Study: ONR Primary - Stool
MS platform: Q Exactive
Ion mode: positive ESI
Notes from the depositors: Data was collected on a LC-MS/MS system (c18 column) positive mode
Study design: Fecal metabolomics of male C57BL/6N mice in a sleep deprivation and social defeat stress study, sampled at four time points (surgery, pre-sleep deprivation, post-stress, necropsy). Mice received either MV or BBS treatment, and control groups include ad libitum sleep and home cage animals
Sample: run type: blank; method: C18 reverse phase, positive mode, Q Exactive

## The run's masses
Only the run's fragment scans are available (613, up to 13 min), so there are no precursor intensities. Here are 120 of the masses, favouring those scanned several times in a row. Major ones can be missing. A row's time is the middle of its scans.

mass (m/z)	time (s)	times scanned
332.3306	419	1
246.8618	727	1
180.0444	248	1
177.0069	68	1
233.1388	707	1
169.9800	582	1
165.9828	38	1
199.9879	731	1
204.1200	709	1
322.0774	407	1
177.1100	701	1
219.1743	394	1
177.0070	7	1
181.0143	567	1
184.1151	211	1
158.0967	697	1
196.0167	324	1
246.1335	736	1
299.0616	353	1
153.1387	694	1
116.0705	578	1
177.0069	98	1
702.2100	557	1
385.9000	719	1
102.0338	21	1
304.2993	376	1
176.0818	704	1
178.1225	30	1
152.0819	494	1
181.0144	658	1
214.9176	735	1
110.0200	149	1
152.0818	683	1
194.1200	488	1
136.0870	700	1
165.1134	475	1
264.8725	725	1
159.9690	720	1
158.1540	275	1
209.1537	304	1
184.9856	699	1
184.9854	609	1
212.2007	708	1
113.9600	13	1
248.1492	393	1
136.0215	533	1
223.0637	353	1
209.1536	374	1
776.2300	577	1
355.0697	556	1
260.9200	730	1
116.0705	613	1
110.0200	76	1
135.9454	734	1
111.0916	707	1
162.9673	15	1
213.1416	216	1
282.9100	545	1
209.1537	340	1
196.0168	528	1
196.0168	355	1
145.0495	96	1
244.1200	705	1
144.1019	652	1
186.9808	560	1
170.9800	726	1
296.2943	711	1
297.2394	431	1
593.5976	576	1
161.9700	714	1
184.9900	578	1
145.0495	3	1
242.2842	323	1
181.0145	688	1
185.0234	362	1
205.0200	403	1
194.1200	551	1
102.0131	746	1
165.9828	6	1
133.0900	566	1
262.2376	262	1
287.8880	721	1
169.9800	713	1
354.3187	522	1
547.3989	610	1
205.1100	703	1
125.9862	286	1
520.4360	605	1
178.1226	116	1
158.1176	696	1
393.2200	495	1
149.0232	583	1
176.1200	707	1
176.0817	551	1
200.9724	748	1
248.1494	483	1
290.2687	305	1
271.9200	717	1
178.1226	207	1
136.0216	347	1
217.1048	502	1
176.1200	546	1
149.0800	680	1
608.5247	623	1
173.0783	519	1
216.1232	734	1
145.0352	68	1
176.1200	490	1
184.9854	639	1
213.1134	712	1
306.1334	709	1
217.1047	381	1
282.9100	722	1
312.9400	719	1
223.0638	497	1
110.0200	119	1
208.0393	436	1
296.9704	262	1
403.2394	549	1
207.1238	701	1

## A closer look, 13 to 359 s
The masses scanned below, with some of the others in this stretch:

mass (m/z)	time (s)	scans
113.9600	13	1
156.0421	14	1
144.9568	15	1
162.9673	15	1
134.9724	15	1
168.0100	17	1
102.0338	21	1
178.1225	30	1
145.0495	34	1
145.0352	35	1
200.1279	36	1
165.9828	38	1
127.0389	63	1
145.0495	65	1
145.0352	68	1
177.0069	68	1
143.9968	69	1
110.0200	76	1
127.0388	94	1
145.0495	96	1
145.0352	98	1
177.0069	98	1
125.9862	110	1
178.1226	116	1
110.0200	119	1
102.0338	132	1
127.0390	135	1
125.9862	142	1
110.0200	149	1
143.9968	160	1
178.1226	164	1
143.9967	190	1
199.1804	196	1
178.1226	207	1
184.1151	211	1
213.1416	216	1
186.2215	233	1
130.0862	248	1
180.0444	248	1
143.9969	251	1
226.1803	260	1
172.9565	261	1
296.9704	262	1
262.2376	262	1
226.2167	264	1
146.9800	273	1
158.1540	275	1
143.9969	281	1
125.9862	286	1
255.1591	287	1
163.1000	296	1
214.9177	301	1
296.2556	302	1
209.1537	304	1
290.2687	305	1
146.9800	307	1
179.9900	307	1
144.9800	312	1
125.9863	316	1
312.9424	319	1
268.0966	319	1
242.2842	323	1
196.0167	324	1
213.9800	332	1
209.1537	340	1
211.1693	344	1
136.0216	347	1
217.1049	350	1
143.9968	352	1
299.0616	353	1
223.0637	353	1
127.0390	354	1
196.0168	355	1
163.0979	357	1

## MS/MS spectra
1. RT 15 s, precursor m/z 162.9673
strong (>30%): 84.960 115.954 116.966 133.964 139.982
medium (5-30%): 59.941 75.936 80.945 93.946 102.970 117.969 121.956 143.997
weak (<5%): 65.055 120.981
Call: Reads as inorganic or metal-containing ion. Estimated probability 0.80.

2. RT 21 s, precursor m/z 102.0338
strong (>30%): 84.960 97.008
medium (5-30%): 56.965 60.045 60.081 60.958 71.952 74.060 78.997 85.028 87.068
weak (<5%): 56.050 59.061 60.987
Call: No confident match or formula.

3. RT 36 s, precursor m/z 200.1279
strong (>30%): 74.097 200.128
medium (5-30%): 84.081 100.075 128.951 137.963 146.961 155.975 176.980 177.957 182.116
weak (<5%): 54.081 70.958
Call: Ion formula C10H18NO3+; adduct and structure open. A better scan would help confirm this.

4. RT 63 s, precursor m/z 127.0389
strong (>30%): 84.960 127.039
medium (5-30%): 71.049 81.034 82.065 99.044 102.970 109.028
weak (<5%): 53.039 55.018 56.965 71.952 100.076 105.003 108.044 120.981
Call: Ion formula C6H7O3+; adduct and structure open.

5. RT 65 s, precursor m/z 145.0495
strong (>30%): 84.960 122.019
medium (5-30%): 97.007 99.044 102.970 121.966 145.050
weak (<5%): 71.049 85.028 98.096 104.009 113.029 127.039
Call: Ion formula C6H9O4+; adduct and structure open. Much of the strong signal is not assigned to this ion.

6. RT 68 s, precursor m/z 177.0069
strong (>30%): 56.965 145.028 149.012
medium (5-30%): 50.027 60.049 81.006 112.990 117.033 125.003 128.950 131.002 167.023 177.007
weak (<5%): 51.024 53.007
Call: Likely calcium adduct ion: CaC4H9O5+. Estimated probability 0.82.

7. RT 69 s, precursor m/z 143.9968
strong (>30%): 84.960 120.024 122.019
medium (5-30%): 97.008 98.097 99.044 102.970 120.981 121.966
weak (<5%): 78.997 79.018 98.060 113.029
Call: No confident match or formula.

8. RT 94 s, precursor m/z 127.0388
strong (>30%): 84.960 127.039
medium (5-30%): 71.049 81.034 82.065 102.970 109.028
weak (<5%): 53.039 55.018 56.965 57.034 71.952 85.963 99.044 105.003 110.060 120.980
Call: Ion formula C6H7O3+; adduct and structure open.

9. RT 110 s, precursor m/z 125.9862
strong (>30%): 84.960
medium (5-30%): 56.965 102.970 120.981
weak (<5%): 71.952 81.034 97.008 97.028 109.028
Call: Likely calcium adduct ion: CaC3H4NO2+. Estimated probability 0.65.

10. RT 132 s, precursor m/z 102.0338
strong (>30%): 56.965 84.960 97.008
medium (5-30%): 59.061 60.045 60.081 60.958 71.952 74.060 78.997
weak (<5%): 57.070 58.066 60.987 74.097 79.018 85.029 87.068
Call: Unassigned.

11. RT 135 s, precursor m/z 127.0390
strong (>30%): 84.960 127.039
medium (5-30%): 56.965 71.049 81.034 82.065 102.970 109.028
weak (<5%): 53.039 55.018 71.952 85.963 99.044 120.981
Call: Best ion formula, uncertain: C6H7O3+.

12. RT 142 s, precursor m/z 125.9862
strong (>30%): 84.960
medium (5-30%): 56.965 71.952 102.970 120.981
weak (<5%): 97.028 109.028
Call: Likely calcium adduct ion: CaC3H4NO2+. Estimated probability 0.65.

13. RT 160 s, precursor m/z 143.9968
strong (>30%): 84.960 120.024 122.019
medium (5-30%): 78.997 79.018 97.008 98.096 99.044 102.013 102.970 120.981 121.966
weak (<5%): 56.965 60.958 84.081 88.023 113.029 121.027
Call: Fragments with one fitting formula: 79.018 C5H3O+.

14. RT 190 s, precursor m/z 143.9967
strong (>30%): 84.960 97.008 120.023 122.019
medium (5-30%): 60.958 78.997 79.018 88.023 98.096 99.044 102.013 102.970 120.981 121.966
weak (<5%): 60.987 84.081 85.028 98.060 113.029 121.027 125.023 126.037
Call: Fragments with one fitting formula: 79.018 C5H3O+.

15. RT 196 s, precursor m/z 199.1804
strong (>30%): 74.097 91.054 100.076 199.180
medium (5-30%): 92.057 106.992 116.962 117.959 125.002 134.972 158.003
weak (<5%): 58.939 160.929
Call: Ion C11H23N2O+, likely [M+H]+ of C11H22N2O; structure open. Estimated probability 0.89. Likely class: Organic carbonic acids and derivatives. A better scan would help confirm this.
Chance of each structure for C11H22N2O [M+H]+: 3-cyclohexyl-1,1-diethylurea, CCN(CC)C(=O)NC1CCCCC1 19% | something else 81%
Peaks: 199.180 = precursor | 100.076 = C5H10NO+ (loss of C6H13N) | 91.054 = C7H7+ | 74.097 = C4H12N+

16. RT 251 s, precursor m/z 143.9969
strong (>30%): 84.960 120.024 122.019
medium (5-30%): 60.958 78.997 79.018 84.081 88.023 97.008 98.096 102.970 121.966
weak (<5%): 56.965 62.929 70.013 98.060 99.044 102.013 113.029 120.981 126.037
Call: Fragments with one fitting formula: 79.018 C5H3O+.

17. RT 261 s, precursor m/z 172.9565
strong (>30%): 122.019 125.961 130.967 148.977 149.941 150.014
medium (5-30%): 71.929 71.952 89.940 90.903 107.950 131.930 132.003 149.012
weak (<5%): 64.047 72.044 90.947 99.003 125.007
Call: Reads as inorganic or metal-containing ion. Estimated probability 0.80.

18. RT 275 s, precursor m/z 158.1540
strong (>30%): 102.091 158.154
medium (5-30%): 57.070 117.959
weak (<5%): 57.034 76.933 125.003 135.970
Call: Ion C9H20NO+, likely [M+H]+ of C9H19NO; structure open. A better scan would help confirm this. Estimated probability 0.76.
Peaks: 158.154 = precursor | 102.091 = C5H12NO+ (loss of C4H8) | 57.070 = C4H9+

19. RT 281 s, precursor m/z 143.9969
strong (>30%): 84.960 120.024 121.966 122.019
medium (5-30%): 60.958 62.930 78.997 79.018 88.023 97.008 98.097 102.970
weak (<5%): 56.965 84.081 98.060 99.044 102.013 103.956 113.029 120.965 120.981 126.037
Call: Fragments with one fitting formula: 79.018 C5H3O+.

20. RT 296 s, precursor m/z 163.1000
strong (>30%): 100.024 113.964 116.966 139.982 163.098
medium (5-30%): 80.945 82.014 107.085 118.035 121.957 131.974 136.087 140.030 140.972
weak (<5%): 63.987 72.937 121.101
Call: Fragments with one fitting formula: 121.101 C9H13+, 107.085 C8H11+.

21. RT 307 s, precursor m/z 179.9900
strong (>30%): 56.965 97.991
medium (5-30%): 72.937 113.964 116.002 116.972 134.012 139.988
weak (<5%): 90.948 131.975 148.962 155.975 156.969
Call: Reads as inorganic or metal-containing ion. Estimated probability 0.80.

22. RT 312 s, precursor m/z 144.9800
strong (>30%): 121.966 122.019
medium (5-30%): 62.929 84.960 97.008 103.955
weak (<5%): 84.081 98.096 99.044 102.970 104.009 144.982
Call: Reads as inorganic or metal-containing ion. Estimated probability 0.80.

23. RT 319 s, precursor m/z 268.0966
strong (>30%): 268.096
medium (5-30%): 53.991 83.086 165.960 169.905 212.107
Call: Best ion formula, uncertain: C16H14NO3+.

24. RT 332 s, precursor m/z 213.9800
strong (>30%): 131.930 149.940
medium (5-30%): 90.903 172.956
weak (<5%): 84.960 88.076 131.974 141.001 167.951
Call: Reads as inorganic or metal-containing ion. Estimated probability 0.80.

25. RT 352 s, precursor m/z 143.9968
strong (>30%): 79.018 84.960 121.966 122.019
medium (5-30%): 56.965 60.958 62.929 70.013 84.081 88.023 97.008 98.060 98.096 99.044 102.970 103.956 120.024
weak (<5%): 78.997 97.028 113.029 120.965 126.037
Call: Fragments with one fitting formula: 79.018 C5H3O+.

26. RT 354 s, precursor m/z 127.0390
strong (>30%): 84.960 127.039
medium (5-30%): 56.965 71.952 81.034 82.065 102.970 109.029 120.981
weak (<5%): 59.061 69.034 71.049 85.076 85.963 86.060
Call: Best ion formula, uncertain: C6H7O3+. Much of the strong signal is not assigned to this ion.

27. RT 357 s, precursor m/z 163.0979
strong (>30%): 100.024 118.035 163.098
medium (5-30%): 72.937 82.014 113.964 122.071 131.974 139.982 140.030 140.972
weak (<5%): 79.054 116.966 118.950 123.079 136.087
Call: Fragments with one fitting formula: 136.087 C7H10N3+, 122.071 C6H8N3+.

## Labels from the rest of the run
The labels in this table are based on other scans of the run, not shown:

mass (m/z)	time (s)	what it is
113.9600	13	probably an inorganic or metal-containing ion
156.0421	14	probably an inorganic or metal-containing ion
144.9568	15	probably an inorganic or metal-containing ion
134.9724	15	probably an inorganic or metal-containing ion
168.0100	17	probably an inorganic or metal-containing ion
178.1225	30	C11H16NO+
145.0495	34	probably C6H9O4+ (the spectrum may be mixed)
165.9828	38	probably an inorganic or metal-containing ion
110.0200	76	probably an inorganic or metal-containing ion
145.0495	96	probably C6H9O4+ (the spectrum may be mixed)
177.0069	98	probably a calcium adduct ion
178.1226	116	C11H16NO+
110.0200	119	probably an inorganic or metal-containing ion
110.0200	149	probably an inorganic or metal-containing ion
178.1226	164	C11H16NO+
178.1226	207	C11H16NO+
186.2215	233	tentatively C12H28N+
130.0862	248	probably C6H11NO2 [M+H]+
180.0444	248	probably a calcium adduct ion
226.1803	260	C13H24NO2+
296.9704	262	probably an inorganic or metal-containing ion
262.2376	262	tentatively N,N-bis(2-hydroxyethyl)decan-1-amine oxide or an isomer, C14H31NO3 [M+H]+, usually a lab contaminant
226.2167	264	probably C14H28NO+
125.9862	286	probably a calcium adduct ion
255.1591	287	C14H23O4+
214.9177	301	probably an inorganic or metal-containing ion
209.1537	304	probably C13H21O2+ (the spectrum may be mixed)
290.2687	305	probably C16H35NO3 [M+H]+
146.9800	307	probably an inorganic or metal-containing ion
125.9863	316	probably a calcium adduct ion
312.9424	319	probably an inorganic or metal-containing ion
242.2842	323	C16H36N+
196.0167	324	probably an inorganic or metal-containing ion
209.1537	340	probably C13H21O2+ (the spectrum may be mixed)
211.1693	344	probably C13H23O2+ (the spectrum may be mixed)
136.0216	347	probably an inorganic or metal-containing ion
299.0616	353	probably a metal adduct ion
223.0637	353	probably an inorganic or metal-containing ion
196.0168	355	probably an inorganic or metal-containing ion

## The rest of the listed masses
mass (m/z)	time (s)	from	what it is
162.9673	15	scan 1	probably an inorganic or metal-containing ion
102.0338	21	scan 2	no label
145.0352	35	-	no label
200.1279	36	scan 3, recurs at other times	probably C10H18NO3+ (perhaps background, or a peak's tail)
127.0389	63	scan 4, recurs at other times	probably C6H7O3+ (perhaps background, or a peak's tail)
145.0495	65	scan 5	probably C6H9O4+ (the spectrum may be mixed)
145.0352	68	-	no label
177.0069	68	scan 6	probably a calcium adduct ion
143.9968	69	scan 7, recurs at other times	no label (perhaps background, or a peak's tail)
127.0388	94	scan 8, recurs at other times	probably C6H7O3+ (perhaps background, or a peak's tail)
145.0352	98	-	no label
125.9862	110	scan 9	probably a calcium adduct ion
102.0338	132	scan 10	no label
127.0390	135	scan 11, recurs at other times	tentatively C6H7O3+ (perhaps background, or a peak's tail)
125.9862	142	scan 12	probably a calcium adduct ion
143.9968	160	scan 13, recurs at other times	no label (perhaps background, or a peak's tail)
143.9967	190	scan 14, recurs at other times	no label (perhaps background, or a peak's tail)
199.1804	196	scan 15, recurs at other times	probably C11H22N2O [M+H]+ (perhaps background, or a peak's tail)
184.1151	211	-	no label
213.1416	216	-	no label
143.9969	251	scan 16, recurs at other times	no label (perhaps background, or a peak's tail)
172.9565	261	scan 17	probably an inorganic or metal-containing ion
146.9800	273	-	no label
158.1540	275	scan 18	probably C9H19NO [M+H]+
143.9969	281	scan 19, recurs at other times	no label (perhaps background, or a peak's tail)
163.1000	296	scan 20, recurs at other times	no label (perhaps background, or a peak's tail)
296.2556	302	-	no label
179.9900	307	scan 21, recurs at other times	probably an inorganic or metal-containing ion (perhaps background, or a peak's tail)
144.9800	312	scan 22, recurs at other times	probably an inorganic or metal-containing ion (perhaps background, or a peak's tail)
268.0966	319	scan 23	tentatively C16H14NO3+
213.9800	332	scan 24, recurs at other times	probably an inorganic or metal-containing ion (perhaps background, or a peak's tail)
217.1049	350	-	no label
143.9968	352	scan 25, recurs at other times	no label (perhaps background, or a peak's tail)
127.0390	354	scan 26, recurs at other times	tentatively C6H7O3+ (the spectrum may be mixed) (perhaps background, or a peak's tail)
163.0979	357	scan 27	no label